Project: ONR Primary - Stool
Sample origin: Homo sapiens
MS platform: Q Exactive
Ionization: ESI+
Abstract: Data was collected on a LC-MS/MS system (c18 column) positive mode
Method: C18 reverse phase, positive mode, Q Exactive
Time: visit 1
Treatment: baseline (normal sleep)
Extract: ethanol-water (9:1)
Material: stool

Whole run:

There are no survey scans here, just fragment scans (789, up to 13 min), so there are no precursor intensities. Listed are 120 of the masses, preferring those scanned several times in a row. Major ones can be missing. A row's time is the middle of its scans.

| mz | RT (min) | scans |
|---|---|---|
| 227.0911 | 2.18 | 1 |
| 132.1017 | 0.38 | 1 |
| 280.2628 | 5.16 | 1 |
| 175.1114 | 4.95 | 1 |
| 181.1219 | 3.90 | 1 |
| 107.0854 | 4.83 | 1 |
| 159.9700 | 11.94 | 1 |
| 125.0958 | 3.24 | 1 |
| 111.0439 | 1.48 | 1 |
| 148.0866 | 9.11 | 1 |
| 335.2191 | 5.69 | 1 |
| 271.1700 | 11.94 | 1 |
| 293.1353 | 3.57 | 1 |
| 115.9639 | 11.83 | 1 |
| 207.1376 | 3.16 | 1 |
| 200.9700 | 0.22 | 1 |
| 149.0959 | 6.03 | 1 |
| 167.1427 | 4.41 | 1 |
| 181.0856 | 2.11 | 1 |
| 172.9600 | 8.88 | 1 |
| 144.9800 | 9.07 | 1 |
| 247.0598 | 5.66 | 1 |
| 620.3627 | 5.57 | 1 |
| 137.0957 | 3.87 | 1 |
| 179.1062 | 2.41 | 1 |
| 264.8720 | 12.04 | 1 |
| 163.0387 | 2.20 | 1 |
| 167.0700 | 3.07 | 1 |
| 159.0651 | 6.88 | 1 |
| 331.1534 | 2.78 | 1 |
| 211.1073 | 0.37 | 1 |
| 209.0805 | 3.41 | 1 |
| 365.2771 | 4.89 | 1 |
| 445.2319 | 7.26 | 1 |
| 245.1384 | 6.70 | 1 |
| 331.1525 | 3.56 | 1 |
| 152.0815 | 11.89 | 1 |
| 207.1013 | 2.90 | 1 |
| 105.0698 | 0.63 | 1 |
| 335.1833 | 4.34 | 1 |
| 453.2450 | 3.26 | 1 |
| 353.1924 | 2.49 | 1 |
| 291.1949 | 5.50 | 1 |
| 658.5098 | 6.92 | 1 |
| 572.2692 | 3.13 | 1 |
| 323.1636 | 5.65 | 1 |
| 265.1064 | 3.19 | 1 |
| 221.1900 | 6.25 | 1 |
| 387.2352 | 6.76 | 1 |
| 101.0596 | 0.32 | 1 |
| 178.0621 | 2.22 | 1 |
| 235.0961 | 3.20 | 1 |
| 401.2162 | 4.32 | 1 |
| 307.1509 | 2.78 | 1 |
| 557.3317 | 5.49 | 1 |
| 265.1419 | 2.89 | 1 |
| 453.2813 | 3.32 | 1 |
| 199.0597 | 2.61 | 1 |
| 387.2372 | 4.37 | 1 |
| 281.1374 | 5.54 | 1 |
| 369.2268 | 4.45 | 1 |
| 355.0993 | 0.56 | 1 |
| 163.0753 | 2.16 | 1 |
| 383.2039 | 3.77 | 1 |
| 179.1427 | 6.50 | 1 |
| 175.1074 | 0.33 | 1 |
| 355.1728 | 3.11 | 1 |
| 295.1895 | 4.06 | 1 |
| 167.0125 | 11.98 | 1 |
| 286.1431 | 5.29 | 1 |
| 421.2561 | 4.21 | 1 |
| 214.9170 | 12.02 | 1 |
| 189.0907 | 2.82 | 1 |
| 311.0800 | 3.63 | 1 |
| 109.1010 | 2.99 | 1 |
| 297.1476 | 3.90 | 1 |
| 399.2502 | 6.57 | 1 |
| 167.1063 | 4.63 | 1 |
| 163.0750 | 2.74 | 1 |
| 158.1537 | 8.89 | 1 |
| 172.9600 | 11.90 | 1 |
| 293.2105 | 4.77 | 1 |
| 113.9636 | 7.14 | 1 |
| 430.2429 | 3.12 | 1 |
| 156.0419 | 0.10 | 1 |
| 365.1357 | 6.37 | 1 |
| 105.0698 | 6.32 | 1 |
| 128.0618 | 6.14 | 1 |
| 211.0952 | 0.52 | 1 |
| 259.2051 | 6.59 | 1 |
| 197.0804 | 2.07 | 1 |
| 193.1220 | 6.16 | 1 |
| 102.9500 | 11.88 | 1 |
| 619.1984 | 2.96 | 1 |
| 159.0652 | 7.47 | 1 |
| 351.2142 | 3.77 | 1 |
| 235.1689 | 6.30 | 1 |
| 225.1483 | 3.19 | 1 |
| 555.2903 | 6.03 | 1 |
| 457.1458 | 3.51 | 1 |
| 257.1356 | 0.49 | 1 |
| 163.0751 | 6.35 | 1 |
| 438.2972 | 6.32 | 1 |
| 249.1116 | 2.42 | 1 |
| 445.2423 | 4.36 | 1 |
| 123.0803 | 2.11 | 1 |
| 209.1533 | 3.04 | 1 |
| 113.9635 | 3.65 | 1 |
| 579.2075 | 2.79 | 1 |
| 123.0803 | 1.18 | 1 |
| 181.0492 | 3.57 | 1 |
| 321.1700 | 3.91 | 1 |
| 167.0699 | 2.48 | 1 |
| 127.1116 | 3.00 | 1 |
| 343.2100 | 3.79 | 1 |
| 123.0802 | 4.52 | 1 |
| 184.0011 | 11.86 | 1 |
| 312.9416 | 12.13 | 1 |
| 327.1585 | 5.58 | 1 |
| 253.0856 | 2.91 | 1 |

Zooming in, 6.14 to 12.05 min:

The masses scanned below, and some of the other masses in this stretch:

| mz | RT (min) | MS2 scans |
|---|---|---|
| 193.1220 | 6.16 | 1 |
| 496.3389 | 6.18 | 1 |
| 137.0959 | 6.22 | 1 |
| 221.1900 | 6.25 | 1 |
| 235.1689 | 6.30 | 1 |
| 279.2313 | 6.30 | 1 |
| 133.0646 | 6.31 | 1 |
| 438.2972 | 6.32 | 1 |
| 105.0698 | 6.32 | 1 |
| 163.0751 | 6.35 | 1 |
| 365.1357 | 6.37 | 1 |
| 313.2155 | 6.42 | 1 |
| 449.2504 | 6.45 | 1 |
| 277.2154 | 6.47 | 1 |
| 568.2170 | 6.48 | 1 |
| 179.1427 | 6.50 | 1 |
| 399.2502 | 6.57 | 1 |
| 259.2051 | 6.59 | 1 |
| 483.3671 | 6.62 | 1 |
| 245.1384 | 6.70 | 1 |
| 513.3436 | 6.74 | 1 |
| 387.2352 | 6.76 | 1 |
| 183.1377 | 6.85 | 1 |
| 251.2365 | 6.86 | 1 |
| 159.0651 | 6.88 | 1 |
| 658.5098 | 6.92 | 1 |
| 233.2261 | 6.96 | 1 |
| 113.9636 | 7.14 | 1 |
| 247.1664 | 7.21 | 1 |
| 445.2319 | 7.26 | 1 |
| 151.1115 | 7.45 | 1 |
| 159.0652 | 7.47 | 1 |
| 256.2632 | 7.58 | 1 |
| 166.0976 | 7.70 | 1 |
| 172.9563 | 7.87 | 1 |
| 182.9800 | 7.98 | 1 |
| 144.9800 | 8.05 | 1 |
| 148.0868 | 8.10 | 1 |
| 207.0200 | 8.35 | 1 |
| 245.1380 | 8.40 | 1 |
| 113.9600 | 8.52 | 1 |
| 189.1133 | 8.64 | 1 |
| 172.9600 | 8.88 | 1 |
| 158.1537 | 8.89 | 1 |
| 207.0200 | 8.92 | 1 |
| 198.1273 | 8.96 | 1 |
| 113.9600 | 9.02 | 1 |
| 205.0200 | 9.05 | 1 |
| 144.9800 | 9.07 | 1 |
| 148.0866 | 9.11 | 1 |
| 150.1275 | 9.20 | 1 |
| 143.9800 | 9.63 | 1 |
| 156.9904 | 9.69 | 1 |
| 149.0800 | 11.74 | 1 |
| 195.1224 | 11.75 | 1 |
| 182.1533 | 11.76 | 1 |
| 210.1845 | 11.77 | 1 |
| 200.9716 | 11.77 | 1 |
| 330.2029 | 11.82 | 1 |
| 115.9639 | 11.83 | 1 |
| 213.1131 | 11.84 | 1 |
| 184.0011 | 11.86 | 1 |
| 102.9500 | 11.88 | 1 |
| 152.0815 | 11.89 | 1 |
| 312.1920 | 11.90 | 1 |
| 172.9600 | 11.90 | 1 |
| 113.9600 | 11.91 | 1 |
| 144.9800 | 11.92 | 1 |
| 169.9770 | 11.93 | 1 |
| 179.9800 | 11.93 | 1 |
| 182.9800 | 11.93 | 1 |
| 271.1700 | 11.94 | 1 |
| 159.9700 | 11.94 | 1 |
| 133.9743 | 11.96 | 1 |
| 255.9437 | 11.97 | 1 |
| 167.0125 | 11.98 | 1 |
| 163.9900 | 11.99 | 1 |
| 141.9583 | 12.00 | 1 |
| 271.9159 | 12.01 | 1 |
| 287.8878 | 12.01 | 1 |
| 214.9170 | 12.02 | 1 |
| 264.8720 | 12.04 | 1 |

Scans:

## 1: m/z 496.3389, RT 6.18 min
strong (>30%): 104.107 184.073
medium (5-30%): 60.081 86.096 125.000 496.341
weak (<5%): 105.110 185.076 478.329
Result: Fragments: 184.073 C5H15NO4P+, 104.107 C5H14NO+, 86.096 C5H12N+. Lipid: LPC 16:0 (C24H50NO7P, [M+H]+). The spectrum gives chain length, not branching or attachment site.

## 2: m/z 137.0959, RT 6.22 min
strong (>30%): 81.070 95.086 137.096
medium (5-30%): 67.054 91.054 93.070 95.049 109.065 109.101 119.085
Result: Fragment formulas: 109.101 C8H13+, 95.086 C7H11+, 81.070 C6H9+. Ion formula C9H13O+; adduct and structure open.

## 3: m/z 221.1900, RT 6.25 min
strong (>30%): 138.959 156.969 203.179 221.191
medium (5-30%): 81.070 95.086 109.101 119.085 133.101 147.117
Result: Precursor loses H2O to 203.179. Peaks explained: 203.179 C15H23+, 147.117 C11H15+, 133.101 C10H13+, 109.101 C8H13+, 95.086 C7H11+, 81.070 C6H9+. Likely formula C15H24O ([M+H]+, ion C15H25O+).

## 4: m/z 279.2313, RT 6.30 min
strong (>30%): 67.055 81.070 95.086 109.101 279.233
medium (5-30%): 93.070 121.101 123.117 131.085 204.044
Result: Fragments: 95.086 C7H11+, 81.070 C6H9+, 67.055 C5H7+. Ion formula C18H31O2+; adduct and structure open. Class: Fatty Acyls.

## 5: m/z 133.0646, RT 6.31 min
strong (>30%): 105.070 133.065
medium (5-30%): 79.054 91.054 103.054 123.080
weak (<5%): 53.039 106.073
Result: Peaks explained: 105.070 C8H9+, 79.054 C6H7+. Ion formula C9H9O+; adduct and structure open. Class: Benzene and substituted derivatives.

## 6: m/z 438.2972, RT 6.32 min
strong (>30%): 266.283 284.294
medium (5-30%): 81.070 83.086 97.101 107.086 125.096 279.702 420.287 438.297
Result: Fragment formulas: 284.294 C18H38NO+, 266.283 C18H36N+, 97.101 C7H13+, 83.086 C6H11+. [M+H]+ of C21H44NO6P. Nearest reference: LPE O-16:1; the fit is partial. Class: ether lysophosphatidylethanolamine.

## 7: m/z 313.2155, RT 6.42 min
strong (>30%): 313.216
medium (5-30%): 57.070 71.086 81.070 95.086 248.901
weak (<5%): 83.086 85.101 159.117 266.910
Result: Assigned ions: 95.086 C7H11+, 81.070 C6H9+, 71.086 C5H11+, 57.070 C4H9+. Ion formula C21H29O2+; adduct and structure open.

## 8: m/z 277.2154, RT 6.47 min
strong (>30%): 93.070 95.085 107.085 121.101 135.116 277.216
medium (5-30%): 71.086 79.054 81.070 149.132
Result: Assigned ions: 135.116 C10H15+, 107.085 C8H11+, 93.070 C7H9+. Ion formula C18H29O2+; adduct and structure open. Class: Fatty Acyls.

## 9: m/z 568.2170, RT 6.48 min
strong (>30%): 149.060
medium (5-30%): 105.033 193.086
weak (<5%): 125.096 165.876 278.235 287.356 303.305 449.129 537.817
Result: Peaks explained: 193.086 C11H13O3+, 149.060 C9H9O2+. Likely formula C30H30O10 ([M+NH4]+, ion C30H34NO10+).
Ranked candidates for C30H30O10 [M+NH4]+: O=C(OCCOCCOC(=O)c1ccccc1C(=O)OCCOCCOC(=O)c1ccccc1)c1ccccc1 (in silico) (19%) | other (81%)

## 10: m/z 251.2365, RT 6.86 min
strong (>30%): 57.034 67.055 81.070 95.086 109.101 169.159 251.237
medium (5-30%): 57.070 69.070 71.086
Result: Peaks explained: 169.159 C11H21O+, 109.101 C8H13+, 95.086 C7H11+, 81.070 C6H9+, 67.055 C5H7+, 57.034 C3H5O+. Likely formula C17H30O ([M+H]+, ion C17H31O+). Class: Organooxygen compounds.
Ranked candidates for C17H30O [M+H]+: CCCCCCCCC(=O)C=CC1CCCCC1 (in silico) (11%) | other (89%)

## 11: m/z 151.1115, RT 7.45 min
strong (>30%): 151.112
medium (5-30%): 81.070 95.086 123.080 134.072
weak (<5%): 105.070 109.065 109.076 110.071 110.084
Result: Ion formula C10H15O+; adduct and structure open.

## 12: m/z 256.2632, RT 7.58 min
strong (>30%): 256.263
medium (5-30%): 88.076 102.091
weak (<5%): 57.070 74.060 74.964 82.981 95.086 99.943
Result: Assigned product ions: 102.091 C5H12NO+, 95.086 C7H11+, 88.076 C4H10NO+, 57.070 C4H9+. Likely formula C16H33NO ([M+H]+, ion C16H34NO+).
Ranked candidates for C16H33NO [M+H]+: Palmitamide, CCCCCCCCCCCCCCCC(N)=O (43%) | 4-Dodecylmorpholine, CCCCCCCCCCCCN1CCOCC1 (4%) | other (53%)

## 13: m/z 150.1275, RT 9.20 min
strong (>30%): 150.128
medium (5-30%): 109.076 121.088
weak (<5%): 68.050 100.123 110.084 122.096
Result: Fragments: 122.096 C8H12N+, 68.050 C4H6N+. Ion formula C10H16N+; adduct and structure open.

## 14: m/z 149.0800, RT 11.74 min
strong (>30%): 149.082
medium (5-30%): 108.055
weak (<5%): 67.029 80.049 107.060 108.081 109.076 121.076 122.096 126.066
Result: Fragment formulas: 108.055 C5H6N3+, 67.029 C3H3N2+. Ion formula C7H9N4+; adduct and structure open.

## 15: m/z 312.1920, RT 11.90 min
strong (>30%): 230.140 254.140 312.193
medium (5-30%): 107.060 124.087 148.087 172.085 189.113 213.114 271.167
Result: By mass alone: 148.087 C8H10N3+, 124.087 C6H10N3+, 107.060 C6H7N2+. No formula scored well. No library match.

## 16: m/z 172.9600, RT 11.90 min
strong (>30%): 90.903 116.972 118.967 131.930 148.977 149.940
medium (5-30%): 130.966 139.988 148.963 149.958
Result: Reads as inorganic or metal-containing ion.

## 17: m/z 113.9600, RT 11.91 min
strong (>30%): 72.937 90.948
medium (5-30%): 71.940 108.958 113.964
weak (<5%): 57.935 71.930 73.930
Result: Reads as inorganic or metal-containing ion.

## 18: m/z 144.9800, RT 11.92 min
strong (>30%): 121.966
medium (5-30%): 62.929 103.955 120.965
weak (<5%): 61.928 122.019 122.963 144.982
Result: Reads as inorganic or metal-containing ion.

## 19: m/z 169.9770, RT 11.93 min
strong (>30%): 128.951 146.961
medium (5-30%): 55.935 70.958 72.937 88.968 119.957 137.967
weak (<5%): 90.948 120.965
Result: Reads as inorganic or metal-containing ion.

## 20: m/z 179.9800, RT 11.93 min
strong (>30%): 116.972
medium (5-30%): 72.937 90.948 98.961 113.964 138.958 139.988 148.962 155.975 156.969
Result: Reads as inorganic or metal-containing ion.

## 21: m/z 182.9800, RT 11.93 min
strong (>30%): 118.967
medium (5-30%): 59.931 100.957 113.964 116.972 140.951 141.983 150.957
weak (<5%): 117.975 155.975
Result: Reads as inorganic or metal-containing ion.

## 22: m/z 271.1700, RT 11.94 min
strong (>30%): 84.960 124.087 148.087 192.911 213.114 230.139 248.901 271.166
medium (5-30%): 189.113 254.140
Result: By mass alone: 124.087 C6H10N3+. No formula scored well. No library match.

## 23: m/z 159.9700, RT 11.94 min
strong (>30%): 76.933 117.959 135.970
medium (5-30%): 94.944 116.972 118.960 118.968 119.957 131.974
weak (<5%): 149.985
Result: Reads as inorganic or metal-containing ion.

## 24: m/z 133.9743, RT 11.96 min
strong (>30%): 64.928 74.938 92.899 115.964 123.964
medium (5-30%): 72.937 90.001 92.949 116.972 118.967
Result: Reads as inorganic or metal-containing ion.

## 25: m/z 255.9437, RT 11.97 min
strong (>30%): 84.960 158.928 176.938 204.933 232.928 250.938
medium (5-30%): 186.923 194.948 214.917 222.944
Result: Reads as inorganic or metal-containing ion.

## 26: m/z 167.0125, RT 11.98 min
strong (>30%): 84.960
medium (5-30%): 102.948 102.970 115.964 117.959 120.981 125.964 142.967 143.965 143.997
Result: Reads as inorganic or metal-containing ion.

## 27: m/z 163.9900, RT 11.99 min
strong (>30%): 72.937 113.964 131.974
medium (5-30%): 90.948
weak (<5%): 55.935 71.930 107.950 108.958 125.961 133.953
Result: Reads as inorganic or metal-containing ion.

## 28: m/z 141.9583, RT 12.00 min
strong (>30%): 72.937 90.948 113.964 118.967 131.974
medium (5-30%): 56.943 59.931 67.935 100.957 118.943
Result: Reads as inorganic or metal-containing ion.

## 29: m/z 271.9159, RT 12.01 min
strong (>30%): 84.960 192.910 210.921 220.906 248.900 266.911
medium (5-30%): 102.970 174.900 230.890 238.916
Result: Reads as inorganic or metal-containing ion.

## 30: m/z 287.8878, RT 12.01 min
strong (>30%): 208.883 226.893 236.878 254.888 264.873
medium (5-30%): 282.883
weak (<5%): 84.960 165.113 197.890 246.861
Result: Reads as inorganic or metal-containing ion.

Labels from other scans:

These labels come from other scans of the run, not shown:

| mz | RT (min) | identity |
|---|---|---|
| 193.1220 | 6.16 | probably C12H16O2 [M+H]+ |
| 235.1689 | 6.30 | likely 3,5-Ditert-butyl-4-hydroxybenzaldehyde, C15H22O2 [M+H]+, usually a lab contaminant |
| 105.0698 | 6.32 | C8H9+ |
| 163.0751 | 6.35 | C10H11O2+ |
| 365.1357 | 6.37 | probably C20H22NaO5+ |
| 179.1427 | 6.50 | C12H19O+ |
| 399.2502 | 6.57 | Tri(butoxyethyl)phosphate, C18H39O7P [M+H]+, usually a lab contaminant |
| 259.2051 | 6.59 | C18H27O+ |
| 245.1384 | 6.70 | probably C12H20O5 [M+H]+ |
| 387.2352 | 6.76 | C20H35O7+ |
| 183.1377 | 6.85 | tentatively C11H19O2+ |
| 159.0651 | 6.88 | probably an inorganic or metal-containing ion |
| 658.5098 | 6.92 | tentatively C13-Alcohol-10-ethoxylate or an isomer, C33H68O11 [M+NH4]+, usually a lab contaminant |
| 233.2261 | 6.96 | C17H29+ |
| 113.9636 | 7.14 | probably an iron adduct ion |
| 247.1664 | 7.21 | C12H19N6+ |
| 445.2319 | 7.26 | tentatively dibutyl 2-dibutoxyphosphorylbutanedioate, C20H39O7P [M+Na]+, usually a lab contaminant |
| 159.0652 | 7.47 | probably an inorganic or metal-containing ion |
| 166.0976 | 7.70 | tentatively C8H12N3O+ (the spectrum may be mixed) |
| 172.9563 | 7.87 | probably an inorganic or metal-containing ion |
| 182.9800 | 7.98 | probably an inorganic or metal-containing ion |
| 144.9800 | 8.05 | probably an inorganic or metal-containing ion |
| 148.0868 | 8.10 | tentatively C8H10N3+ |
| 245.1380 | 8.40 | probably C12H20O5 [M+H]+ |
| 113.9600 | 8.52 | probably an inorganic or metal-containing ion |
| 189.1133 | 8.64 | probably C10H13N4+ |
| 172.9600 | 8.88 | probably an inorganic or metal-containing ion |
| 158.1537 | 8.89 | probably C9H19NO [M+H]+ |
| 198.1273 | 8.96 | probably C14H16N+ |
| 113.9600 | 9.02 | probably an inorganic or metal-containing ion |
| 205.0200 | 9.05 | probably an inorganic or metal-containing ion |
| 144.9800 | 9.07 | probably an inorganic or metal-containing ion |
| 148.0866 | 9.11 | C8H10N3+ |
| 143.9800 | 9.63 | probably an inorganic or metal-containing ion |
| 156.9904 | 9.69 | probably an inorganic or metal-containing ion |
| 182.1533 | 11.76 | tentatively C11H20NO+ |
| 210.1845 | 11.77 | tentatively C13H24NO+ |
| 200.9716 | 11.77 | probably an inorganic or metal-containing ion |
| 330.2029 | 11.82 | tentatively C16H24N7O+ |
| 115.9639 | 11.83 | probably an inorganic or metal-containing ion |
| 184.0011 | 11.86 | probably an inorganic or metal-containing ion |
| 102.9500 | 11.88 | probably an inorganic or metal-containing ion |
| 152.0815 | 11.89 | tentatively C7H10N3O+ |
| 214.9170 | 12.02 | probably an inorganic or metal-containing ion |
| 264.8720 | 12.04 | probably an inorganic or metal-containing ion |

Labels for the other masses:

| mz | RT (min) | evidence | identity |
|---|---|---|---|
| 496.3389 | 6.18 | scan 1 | LPC 16:0, C24H50NO7P [M+H]+ |
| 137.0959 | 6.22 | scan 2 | C9H13O+ |
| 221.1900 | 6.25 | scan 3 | probably C15H24O [M+H]+ |
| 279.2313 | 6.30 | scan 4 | C18H31O2+ |
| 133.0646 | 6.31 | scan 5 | C9H9O+ |
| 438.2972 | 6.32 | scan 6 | tentatively LPE O-16:1 or an isomer, C21H44NO6P [M+H]+ |
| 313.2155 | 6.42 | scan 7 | C21H29O2+ |
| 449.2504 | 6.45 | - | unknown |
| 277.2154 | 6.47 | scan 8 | C18H29O2+ |
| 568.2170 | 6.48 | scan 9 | probably C30H30O10 [M+NH4]+ |
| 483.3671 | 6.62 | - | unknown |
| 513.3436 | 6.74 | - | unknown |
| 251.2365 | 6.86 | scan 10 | probably C17H30O [M+H]+ |
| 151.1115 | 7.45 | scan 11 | C10H15O+ |
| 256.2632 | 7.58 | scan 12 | probably C16H33NO [M+H]+ |
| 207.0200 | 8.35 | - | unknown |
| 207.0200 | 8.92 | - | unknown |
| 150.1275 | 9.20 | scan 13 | C10H16N+ |
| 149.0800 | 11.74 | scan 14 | C7H9N4+ |
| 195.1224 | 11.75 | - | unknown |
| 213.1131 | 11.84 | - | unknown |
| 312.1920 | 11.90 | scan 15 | unknown |
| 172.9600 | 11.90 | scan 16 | probably an inorganic or metal-containing ion |
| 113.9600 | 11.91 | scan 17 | probably an inorganic or metal-containing ion |
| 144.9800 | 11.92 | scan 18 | probably an inorganic or metal-containing ion |
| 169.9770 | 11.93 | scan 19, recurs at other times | probably an inorganic or metal-containing ion (perhaps background, or a peak's tail) |
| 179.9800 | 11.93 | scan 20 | probably an inorganic or metal-containing ion |
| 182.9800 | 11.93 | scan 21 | probably an inorganic or metal-containing ion |
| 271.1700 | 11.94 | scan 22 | unknown |
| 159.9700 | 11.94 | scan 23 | probably an inorganic or metal-containing ion |
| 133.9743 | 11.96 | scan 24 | probably an inorganic or metal-containing ion |
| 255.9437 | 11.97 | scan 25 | probably an inorganic or metal-containing ion |
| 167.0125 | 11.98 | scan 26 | probably an inorganic or metal-containing ion |
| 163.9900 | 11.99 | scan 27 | probably an inorganic or metal-containing ion |
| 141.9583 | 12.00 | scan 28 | probably an inorganic or metal-containing ion |
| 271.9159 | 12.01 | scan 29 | probably an inorganic or metal-containing ion |
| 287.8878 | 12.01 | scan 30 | probably an inorganic or metal-containing ion |